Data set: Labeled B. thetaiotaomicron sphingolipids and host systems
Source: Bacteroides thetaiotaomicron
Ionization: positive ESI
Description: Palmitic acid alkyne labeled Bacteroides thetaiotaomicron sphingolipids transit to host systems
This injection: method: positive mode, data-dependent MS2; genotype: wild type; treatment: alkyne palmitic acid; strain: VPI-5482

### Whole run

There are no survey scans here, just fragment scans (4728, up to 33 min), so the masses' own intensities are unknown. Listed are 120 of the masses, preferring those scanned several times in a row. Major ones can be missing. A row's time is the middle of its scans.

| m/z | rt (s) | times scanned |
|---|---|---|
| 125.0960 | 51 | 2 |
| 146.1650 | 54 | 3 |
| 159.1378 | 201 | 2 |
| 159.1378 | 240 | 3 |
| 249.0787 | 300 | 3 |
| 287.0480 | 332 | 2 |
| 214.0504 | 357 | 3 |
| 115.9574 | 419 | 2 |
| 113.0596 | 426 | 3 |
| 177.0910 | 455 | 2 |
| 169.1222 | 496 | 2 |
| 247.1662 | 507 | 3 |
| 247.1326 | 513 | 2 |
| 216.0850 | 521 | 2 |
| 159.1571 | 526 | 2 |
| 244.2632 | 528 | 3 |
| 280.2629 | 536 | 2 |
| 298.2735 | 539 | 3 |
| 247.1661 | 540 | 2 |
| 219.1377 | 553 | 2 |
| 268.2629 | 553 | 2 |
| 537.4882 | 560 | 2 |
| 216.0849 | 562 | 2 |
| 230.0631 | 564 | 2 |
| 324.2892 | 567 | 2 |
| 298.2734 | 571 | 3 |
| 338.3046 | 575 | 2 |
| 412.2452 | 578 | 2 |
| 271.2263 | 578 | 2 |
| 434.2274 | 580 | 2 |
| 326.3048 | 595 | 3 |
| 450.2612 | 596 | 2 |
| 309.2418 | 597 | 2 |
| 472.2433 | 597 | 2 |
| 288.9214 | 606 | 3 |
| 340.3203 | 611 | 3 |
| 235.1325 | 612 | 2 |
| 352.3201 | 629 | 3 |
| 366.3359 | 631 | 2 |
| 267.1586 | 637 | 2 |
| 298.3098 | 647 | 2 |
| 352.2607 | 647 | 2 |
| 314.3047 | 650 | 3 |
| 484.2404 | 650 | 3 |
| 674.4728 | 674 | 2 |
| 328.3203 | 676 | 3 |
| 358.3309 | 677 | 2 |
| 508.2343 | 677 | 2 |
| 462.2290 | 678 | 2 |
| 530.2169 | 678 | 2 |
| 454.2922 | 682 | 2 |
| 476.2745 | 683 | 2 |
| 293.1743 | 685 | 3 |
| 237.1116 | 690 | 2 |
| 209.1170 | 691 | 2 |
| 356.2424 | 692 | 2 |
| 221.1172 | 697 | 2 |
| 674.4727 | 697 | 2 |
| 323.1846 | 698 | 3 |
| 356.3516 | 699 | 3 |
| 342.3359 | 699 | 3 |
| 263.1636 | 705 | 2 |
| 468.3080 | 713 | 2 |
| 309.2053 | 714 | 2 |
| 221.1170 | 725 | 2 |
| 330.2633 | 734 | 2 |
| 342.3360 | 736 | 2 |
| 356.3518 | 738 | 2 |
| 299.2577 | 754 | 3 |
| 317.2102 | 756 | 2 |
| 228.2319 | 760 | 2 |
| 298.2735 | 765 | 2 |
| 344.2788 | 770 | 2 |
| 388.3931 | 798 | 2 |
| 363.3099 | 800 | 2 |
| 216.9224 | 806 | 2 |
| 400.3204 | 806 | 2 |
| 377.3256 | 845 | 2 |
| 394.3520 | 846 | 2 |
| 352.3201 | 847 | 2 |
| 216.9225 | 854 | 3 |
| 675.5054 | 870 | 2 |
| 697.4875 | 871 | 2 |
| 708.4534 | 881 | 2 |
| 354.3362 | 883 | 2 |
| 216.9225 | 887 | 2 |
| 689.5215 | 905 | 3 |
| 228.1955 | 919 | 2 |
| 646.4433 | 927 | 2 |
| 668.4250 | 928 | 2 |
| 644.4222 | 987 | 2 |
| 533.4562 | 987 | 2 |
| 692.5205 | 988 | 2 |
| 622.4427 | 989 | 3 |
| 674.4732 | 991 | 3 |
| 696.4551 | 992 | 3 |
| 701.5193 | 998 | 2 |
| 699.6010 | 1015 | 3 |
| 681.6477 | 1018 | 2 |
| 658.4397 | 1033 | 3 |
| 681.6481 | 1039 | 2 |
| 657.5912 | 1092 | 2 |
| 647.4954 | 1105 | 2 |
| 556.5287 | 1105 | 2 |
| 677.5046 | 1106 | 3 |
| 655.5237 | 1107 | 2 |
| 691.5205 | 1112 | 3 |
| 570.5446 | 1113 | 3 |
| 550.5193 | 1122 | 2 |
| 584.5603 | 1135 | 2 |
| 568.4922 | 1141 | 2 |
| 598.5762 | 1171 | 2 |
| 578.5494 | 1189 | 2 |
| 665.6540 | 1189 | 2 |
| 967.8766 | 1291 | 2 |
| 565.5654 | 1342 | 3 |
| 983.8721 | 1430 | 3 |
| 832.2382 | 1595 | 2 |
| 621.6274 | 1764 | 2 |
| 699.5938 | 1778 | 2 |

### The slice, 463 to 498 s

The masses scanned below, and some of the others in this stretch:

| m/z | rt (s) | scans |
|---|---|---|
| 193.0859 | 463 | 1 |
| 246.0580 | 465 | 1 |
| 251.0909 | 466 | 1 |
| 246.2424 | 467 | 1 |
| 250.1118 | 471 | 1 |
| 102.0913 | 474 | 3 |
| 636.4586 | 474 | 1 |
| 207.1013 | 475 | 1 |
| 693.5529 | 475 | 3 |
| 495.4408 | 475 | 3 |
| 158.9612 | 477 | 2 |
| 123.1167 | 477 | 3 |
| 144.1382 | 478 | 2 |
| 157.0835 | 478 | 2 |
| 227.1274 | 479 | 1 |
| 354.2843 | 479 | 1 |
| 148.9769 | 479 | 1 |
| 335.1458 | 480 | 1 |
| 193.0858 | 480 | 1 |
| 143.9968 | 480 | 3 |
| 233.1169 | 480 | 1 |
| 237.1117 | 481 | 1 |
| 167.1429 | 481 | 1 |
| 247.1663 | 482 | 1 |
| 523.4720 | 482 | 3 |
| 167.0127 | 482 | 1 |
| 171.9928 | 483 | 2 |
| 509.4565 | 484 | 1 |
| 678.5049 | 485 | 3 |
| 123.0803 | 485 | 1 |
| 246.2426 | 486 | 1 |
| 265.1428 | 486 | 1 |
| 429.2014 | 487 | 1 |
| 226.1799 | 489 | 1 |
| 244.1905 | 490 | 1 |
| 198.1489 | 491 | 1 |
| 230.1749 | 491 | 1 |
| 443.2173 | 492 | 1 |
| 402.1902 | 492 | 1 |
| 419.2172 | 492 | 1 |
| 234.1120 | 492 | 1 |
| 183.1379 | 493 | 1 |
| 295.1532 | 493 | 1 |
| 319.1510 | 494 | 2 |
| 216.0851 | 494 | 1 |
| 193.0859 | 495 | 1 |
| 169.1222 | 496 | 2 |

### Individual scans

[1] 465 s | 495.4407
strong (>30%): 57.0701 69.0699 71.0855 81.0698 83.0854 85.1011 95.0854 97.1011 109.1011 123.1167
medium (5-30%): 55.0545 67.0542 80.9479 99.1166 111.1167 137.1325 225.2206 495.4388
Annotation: The ion is C31H59O4+. Estimated probability 1.00. Likely class: Glycerolipids.
Fragment ions:
  495.4388 = C31H59O4+ (precursor)
  225.2206 = C15H29O+
  137.1325 = C10H17+
  123.1167 = C9H15+
  111.1167 = C8H15+
  109.1011 = C8H13+
  99.1166 = C7H15+
  97.1011 = C7H13+
  95.0854 = C7H11+
  85.1011 = C6H13+
  83.0854 = C6H11+
  81.0698 = C6H9+
  71.0855 = C5H11+
  69.0699 = C5H9+
  67.0542 = C5H7+
  57.0701 = C4H9+
  55.0545 = C4H7+

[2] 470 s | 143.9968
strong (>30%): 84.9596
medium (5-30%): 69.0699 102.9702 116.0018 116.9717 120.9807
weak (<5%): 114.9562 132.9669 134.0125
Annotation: Reads as inorganic or metal-containing ion. Estimated probability 0.80.

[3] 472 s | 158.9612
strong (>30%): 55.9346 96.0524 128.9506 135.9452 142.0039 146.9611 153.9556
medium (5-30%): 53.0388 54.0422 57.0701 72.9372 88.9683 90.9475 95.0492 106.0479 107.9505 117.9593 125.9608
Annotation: Reads as inorganic or metal-containing ion. Estimated probability 0.80.

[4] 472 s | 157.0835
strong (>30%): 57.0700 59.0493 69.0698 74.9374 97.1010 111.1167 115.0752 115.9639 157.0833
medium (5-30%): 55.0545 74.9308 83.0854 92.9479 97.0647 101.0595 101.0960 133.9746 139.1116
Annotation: Ion formula probably C6H14NaO3+. This spectrum alone may not be enough to confirm it. Much of the strong signal is not assigned to this ion.

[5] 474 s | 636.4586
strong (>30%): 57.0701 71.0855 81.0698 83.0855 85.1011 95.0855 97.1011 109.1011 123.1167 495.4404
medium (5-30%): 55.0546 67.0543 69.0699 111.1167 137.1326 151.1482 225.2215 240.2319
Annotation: phosphatidylethanolamine; PE 28:0; C33H66NO8P; [M+H]+.
Fragment ions:
  495.4404 = C31H59O4+
  240.2319 = C15H30NO+
  225.2215 = C15H29O+
  151.1482 = C11H19+
  137.1326 = C10H17+
  123.1167 = C9H15+
  111.1167 = C8H15+
  109.1011 = C8H13+
  97.1011 = C7H13+
  95.0855 = C7H11+
  85.1011 = C6H13+
  83.0855 = C6H11+
  81.0698 = C6H9+
  71.0855 = C5H11+
  69.0699 = C5H9+
  67.0543 = C5H7+
  57.0701 = C4H9+
  55.0546 = C4H7+

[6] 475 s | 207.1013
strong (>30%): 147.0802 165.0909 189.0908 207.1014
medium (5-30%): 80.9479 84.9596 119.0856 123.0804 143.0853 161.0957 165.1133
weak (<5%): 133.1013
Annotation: The ion is C12H15O3+. Estimated probability 1.00.
Fragment ions:
  207.1014 = C12H15O3+ (precursor)
  189.0908 = C12H13O2+ (loss of H2O)
  165.0909 = C10H13O2+ (loss of C2H2O)
  161.0957 = C11H13O+ (loss of CH2O2)
  147.0802 = C10H11O+ (loss of C2H4O2)
  143.0853 = C11H11+ (loss of CH2O2 + H2O)
  133.1013 = C10H13+ (loss of C2H2O3)
  123.0804 = C8H11O+ (loss of C4H4O2)
  119.0856 = C9H11+ (loss of C3H4O3)

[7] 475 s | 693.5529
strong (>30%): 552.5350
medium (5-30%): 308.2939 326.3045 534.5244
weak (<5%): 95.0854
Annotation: C37H78N2O7P+; most likely C37H77N2O7P as [M+H]+. No structure assigned. Estimated probability 0.97. Likely class: Organic phosphoric acids and derivatives.
Fragment ions:
  552.5350 = C35H70NO3+
  534.5244 = C35H68NO2+
  326.3045 = C20H40NO2+
  308.2939 = C20H38NO+
  95.0854 = C7H11+

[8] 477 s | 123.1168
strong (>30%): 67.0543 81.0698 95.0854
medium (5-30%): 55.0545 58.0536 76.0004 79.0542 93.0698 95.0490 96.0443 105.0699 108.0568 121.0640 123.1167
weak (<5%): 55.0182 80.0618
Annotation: The ion is C9H15+. Estimated probability 1.00.
Fragment ions:
  123.1167 = C9H15+ (precursor)
  95.0854 = C7H11+ (loss of C2H4)
  93.0698 = C7H9+ (loss of C2H6)
  81.0698 = C6H9+ (loss of C3H6)
  79.0542 = C6H7+ (loss of C3H8)
  67.0543 = C5H7+ (loss of C4H8)
  55.0545 = C4H7+ (loss of C5H8)

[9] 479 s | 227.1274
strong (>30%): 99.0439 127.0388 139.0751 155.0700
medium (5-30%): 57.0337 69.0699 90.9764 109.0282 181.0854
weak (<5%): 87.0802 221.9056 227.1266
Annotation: The ion is C12H19O4+. Estimated probability 0.99.
Fragment ions:
  227.1266 = C12H19O4+ (precursor)
  181.0854 = C10H13O3+ (loss of C2H6O)
  155.0700 = C8H11O3+ (loss of C4H8O)
  139.0751 = C8H11O2+ (loss of C4H8O2)
  127.0388 = C6H7O3+
  109.0282 = C6H5O2+
  99.0439 = C5H7O2+
  87.0802 = C5H11O+
  69.0699 = C5H9+
  57.0337 = C3H5O+

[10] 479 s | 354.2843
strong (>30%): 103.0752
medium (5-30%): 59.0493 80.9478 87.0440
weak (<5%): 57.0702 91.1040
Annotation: C17H40NO6+; most likely C17H36O6 as [M+NH4]+. No structure assigned. Estimated probability 0.92. Likely class: Organooxygen compounds.
Candidates for C17H36O6 [M+NH4]+, with the chance of each:
  CCCCOCCOCCOCOCCOCCOCCCC, p=0.38
  none of these, p=0.62
Fragment ions:
  103.0752 = C5H11O2+
  87.0440 = C4H7O2+
  59.0493 = C3H7O+
  57.0702 = C4H9+

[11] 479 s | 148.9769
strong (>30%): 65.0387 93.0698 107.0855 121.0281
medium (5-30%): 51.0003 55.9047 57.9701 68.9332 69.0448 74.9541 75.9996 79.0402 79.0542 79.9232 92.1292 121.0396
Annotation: Precursor loses H3PO4 to 51.0003. No formula scored well. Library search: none.

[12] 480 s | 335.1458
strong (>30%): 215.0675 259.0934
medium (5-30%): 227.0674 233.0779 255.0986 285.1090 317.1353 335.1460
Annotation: Precursor loses H2O to 317.1353. Formula candidates: C16H24NaO6+, score 0.25. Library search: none.

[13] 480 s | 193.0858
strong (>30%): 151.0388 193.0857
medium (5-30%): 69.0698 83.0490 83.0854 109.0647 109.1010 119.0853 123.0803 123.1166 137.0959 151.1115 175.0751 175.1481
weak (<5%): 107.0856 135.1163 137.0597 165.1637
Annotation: The ion is C11H13O3+. Estimated probability 1.00.
Fragment ions:
  193.0857 = C11H13O3+ (precursor)
  175.0751 = C11H11O2+ (loss of H2O)
  151.0388 = C8H7O3+ (loss of C3H6)
  137.0959 = C9H13O+ (loss of C2O2)
  137.0597 = C8H9O2+ (loss of C3H4O)
  123.0803 = C8H11O+ (loss of C3H2O2)
  119.0853 = C9H11+ (loss of C2H2O3)
  109.1010 = C8H13+ (loss of C3O3)
  109.0647 = C7H9O+ (loss of C4H4O2)
  107.0856 = C8H11+ (loss of C3H2O3)
  83.0490 = C5H7O+
  69.0698 = C5H9+

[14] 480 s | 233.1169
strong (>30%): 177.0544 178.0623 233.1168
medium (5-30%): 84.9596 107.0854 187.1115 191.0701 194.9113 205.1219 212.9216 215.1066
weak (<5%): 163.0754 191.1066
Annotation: The ion is C14H17O3+. Estimated probability 1.00.
Fragment ions:
  233.1168 = C14H17O3+ (precursor)
  215.1066 = C14H15O2+ (loss of H2O)
  205.1219 = C13H17O2+ (loss of CO)
  191.1066 = C12H15O2+ (loss of C2H2O)
  191.0701 = C11H11O3+ (loss of C3H6)
  187.1115 = C13H15O+ (loss of CH2O2)
  178.0623 = C10H10O3+•
  177.0544 = C10H9O3+ (loss of C4H8)
  163.0754 = C10H11O2+ (loss of C4H6O)
  107.0854 = C8H11+

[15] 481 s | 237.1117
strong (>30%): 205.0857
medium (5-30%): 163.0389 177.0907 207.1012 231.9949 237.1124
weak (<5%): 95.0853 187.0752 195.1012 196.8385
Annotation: C13H17O4+; most likely C13H16O4 as [M+H]+. No structure assigned. Estimated probability 0.84.
Fragment ions:
  237.1124 = C13H17O4+ (precursor)
  207.1012 = C12H15O3+ (loss of CH2O)
  205.0857 = C12H13O3+ (loss of CH4O)
  195.1012 = C11H15O3+ (loss of C2H2O)
  187.0752 = C12H11O2+
  177.0907 = C11H13O2+ (loss of C2H4O2)
  163.0389 = C9H7O3+ (loss of C4H10O)
  95.0853 = C7H11+

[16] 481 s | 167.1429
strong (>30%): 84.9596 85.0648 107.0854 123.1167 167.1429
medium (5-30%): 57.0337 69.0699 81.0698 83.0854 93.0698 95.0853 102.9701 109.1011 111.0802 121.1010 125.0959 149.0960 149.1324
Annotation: The ion is C11H19O+. Estimated probability 1.00.
Candidates for C11H18O [M+H]+, with the chance of each:
  2,6,6-Trimethyl-1-cyclohexene-1-acetaldehyde, CC1=C(CC=O)C(C)(C)CCC1, p=0.24
  none of these, p=0.76
Fragment ions:
  167.1429 = C11H19O+ (precursor)
  149.1324 = C11H17+ (loss of H2O)
  125.0959 = C8H13O+ (loss of C3H6)
  123.1167 = C9H15+ (loss of C2H4O)
  121.1010 = C9H13+ (loss of C2H6O)
  111.0802 = C7H11O+ (loss of C4H8)
  109.1011 = C8H13+ (loss of C3H6O)
  107.0854 = C8H11+ (loss of C3H8O)
  95.0853 = C7H11+ (loss of C4H8O)
  93.0698 = C7H9+ (loss of C4H10O)
  85.0648 = C5H9O+ (loss of C6H10)
  83.0854 = C6H11+ (loss of C5H8O)
  81.0698 = C6H9+ (loss of C5H10O)
  69.0699 = C5H9+ (loss of C6H10O)
  57.0337 = C3H5O+

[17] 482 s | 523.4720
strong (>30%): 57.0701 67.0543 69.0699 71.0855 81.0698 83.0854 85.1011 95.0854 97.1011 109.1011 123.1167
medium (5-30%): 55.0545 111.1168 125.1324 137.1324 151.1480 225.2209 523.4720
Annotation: The ion is C33H63O4+. Estimated probability 1.00. Likely class: Glycerolipids.
Fragment ions:
  523.4720 = C33H63O4+ (precursor)
  225.2209 = C15H29O+
  151.1480 = C11H19+
  137.1324 = C10H17+
  125.1324 = C9H17+
  123.1167 = C9H15+
  111.1168 = C8H15+
  109.1011 = C8H13+
  97.1011 = C7H13+
  95.0854 = C7H11+
  85.1011 = C6H13+
  83.0854 = C6H11+
  81.0698 = C6H9+
  71.0855 = C5H11+
  69.0699 = C5H9+
  67.0543 = C5H7+
  57.0701 = C4H9+
  55.0545 = C4H7+

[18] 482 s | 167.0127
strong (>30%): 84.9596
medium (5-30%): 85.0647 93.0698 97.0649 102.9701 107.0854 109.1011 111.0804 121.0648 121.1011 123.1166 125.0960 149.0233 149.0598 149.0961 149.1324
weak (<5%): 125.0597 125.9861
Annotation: Likely calcium adduct ion: CaC5H7N2O2+. Estimated probability 0.54.

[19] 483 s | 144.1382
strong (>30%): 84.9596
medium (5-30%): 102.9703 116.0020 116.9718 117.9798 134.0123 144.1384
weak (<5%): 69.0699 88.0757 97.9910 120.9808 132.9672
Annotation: Ion formula probably C8H18NO+. Much of the strong signal is not assigned to this ion.

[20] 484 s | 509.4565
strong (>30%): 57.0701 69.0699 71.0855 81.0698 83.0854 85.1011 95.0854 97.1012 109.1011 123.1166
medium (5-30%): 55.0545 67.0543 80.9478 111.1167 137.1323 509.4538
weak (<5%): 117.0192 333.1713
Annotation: The ion is C32H61O4+. Estimated probability 0.92. Likely class: Glycerolipids. May be an in-source fragment.
Fragment ions:
  509.4538 = C32H61O4+ (precursor)
  137.1323 = C10H17+
  123.1166 = C9H15+
  111.1167 = C8H15+
  109.1011 = C8H13+
  97.1012 = C7H13+
  95.0854 = C7H11+
  85.1011 = C6H13+
  83.0854 = C6H11+
  81.0698 = C6H9+
  71.0855 = C5H11+
  69.0699 = C5H9+
  67.0543 = C5H7+
  57.0701 = C4H9+
  55.0545 = C4H7+

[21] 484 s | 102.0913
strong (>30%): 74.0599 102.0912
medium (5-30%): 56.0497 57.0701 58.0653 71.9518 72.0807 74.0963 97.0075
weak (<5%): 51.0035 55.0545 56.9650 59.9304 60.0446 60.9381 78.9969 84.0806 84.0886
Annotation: The ion is C5H12NO+. Estimated probability 1.00. Likely class: Carboxylic acids and derivatives.
Fragment ions:
  102.0912 = C5H12NO+ (precursor)
  84.0806 = C5H10N+ (loss of H2O)
  74.0963 = C4H12N+ (loss of CO)
  74.0599 = C3H8NO+ (loss of C2H4)
  72.0807 = C4H10N+ (loss of CH2O)
  60.0446 = C2H6NO+ (loss of C3H6)
  58.0653 = C3H8N+ (loss of C2H4O)
  57.0701 = C4H9+ (loss of CH3NO)
  56.0497 = C3H6N+ (loss of C2H6O)
  55.0545 = C4H7+ (loss of CH5NO)

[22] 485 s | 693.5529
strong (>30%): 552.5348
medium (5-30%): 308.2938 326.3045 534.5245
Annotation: C37H78N2O7P+; most likely C37H77N2O7P as [M+H]+. No structure assigned. Estimated probability 0.97. Likely class: Organic phosphoric acids and derivatives.
Fragment ions:
  552.5348 = C35H70NO3+
  534.5245 = C35H68NO2+
  326.3045 = C20H40NO2+
  308.2938 = C20H38NO+

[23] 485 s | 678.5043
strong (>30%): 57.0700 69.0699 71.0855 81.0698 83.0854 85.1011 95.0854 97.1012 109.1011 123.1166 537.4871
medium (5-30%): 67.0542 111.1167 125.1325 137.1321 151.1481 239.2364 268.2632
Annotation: PE 31:0, C36H72NO8P, [M+H]+; phosphatidylethanolamine by its class-specific fragments.
Fragment ions:
  537.4871 = C34H65O4+
  268.2632 = C17H34NO+
  239.2364 = C16H31O+
  151.1481 = C11H19+
  137.1321 = C10H17+
  125.1325 = C9H17+
  123.1166 = C9H15+
  111.1167 = C8H15+
  109.1011 = C8H13+
  97.1012 = C7H13+
  95.0854 = C7H11+
  85.1011 = C6H13+
  83.0854 = C6H11+
  81.0698 = C6H9+
  71.0855 = C5H11+
  69.0699 = C5H9+
  67.0542 = C5H7+
  57.0700 = C4H9+

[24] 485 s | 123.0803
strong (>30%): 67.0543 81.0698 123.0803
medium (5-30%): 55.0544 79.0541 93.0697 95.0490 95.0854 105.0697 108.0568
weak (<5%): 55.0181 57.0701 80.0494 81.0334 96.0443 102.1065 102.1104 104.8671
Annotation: The ion is C8H11O+. Estimated probability 1.00. Likely class: Phenols.
Fragment ions:
  123.0803 = C8H11O+ (precursor)
  108.0568 = C7H8O+•
  105.0697 = C8H9+ (loss of H2O)
  95.0854 = C7H11+ (loss of CO)
  95.0490 = C6H7O+ (loss of C2H4)
  93.0697 = C7H9+ (loss of CH2O)
  81.0698 = C6H9+ (loss of C2H2O)
  81.0334 = C5H5O+ (loss of C3H6)
  79.0541 = C6H7+ (loss of C2H4O)
  67.0543 = C5H7+ (loss of C3H4O)
  57.0701 = C4H9+ (loss of C4H2O)
  55.0544 = C4H7+ (loss of C4H4O)
  55.0181 = C3H3O+ (loss of C5H8)

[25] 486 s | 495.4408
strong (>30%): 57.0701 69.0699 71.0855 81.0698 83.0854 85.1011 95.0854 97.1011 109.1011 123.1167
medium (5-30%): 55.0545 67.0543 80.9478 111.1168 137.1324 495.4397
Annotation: The ion is C31H59O4+. Estimated probability 1.00. Likely class: Glycerolipids.
Fragment ions:
  495.4397 = C31H59O4+ (precursor)
  137.1324 = C10H17+
  123.1167 = C9H15+
  111.1168 = C8H15+
  109.1011 = C8H13+
  97.1011 = C7H13+
  95.0854 = C7H11+
  85.1011 = C6H13+
  83.0854 = C6H11+
  81.0698 = C6H9+
  71.0855 = C5H11+
  69.0699 = C5H9+
  67.0543 = C5H7+
  57.0701 = C4H9+
  55.0545 = C4H7+

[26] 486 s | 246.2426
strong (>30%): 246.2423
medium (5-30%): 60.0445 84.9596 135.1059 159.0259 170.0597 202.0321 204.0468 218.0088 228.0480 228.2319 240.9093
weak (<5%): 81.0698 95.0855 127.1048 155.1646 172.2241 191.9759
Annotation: Ion formula probably C14H32NO2+. This spectrum alone may not be enough to confirm it.

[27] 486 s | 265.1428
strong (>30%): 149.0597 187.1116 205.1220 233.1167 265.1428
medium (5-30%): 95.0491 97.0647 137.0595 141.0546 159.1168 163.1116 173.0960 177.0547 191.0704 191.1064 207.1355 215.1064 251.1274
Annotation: The ion is C15H21O4+. Estimated probability 1.00.
Fragment ions:
  265.1428 = C15H21O4+ (precursor)
  251.1274 = C14H19O4+ (loss of CH2)
  233.1167 = C14H17O3+ (loss of CH4O)
  215.1064 = C14H15O2+
  205.1220 = C13H17O2+ (loss of C2H4O2)
  191.1064 = C12H15O2+ (loss of C3H6O2)
  191.0704 = C11H11O3+ (loss of C4H10O)
  187.1116 = C13H15O+ (loss of C2H6O3)
  177.0547 = C10H9O3+ (loss of C5H12O)
  173.0960 = C12H13O+ (loss of C3H8O3)
  163.1116 = C11H15O+
  159.1168 = C12H15+
  149.0597 = C9H9O2+
  141.0546 = C7H9O3+
  137.0595 = C8H9O2+
  97.0647 = C6H9O+
  95.0491 = C6H7O+

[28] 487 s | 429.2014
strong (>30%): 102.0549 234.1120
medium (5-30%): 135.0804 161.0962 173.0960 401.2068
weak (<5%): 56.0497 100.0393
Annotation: C23H29N2O6+; most likely C23H28N2O6 as [M+H]+. No structure assigned. Estimated probability 0.83.
Candidates for C23H28N2O6 [M+H]+, with the chance of each:
  CC(C)(c1ccc(OCC(O)CNC=O)cc1)c1ccc(OCC2CNC(=O)O2)cc1 (in silico), p=0.15
  none of these, p=0.85
Fragment ions:
  401.2068 = C22H29N2O5+ (loss of CO)
  234.1120 = C13H16NO3+
  173.0960 = C12H13O+
  161.0962 = C11H13O+
  135.0804 = C9H11O+
  102.0549 = C4H8NO2+
  100.0393 = C4H6NO2+
  56.0497 = C3H6N+

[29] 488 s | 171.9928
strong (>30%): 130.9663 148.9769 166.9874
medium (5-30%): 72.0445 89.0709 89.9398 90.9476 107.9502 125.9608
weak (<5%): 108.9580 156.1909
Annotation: Reads as inorganic or metal-containing ion. Estimated probability 0.80.

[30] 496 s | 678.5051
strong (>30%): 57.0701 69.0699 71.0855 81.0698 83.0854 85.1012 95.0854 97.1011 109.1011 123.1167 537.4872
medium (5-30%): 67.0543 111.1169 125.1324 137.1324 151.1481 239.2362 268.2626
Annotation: [M+H]+ of PE 31:0, C36H72NO8P (rule-based lipid annotation).
Fragment ions:
  537.4872 = C34H65O4+
  268.2626 = C17H34NO+
  239.2362 = C16H31O+
  151.1481 = C11H19+
  137.1324 = C10H17+
  125.1324 = C9H17+
  123.1167 = C9H15+
  111.1169 = C8H15+
  109.1011 = C8H13+
  97.1011 = C7H13+
  95.0854 = C7H11+
  85.1012 = C6H13+
  83.0854 = C6H11+
  81.0698 = C6H9+
  71.0855 = C5H11+
  69.0699 = C5H9+
  67.0543 = C5H7+
  57.0701 = C4H9+

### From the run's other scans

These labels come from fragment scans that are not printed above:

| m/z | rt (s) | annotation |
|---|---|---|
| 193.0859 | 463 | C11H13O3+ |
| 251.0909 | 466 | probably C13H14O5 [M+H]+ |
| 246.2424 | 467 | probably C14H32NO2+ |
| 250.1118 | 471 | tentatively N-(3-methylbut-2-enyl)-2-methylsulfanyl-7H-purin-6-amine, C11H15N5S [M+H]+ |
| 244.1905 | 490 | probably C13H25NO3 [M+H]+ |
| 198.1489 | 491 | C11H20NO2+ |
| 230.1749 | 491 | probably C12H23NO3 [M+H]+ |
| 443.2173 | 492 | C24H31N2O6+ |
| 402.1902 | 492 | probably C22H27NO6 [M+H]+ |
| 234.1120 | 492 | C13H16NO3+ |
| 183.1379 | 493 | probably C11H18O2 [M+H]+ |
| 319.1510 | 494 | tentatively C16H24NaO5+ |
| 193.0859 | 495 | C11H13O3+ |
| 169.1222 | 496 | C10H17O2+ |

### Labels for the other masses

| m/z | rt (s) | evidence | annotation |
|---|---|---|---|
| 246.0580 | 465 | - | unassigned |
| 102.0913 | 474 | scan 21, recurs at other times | C5H12NO+ (perhaps background, or a peak's tail) |
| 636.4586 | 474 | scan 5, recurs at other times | PE 28:0, C33H66NO8P [M+H]+ (perhaps background, or a peak's tail) |
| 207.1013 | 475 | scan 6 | C12H15O3+ |
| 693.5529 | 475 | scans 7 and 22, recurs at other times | probably C37H77N2O7P [M+H]+ (perhaps background, or a peak's tail) |
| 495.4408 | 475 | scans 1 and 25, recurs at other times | C31H59O4+ (perhaps background, or a peak's tail) |
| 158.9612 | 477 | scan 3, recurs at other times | probably an inorganic or metal-containing ion (perhaps background, or a peak's tail) |
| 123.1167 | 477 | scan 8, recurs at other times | C9H15+ (perhaps background, or a peak's tail) |
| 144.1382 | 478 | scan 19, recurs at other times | tentatively C8H18NO+ (the spectrum may be mixed) (perhaps background, or a peak's tail) |
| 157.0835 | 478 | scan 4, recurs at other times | tentatively C6H14NaO3+ (the spectrum may be mixed) (perhaps background, or a peak's tail) |
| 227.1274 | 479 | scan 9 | C12H19O4+ |
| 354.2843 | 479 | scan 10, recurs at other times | probably C17H36O6 [M+NH4]+ (perhaps background, or a peak's tail) |
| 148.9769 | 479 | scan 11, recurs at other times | unassigned (perhaps background, or a peak's tail) |
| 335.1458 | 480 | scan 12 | unassigned |
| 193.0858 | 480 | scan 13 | C11H13O3+ |
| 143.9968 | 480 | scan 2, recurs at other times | probably an inorganic or metal-containing ion (perhaps background, or a peak's tail) |
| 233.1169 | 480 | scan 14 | C14H17O3+ |
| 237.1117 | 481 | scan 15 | probably C13H16O4 [M+H]+ |
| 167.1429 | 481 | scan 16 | C11H19O+ |
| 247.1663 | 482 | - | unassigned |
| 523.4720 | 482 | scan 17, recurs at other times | C33H63O4+ (perhaps background, or a peak's tail) |
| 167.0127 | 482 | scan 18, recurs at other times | probably a calcium adduct ion (perhaps background, or a peak's tail) |
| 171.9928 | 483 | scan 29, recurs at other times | probably an inorganic or metal-containing ion (perhaps background, or a peak's tail) |
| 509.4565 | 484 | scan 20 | C32H61O4+ |
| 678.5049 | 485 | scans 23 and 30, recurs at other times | PE 31:0, C36H72NO8P [M+H]+ (perhaps background, or a peak's tail) |
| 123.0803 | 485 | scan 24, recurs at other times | C8H11O+ (perhaps background, or a peak's tail) |
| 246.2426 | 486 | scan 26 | tentatively C14H32NO2+ |
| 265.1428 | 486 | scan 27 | C15H21O4+ |
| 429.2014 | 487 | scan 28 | probably C23H28N2O6 [M+H]+ |
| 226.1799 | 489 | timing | probably [M+H-H2O]+ of the molecule that gives 244.1905 (C13H25NO3) |
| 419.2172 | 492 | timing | probably [M+NH4]+ of the molecule that gives 402.1902 (C22H27NO6) |
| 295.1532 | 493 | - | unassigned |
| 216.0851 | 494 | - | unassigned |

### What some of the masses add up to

- At 490 s, 2 masses probably come from one molecule, C13H25NO3: 244.1905 [M+H]+ and 226.1799 [M+H-H2O]+.
- At 492 s, 2 masses probably come from one molecule, C22H27NO6: 402.1902 [M+H]+ and 419.2172 [M+NH4]+.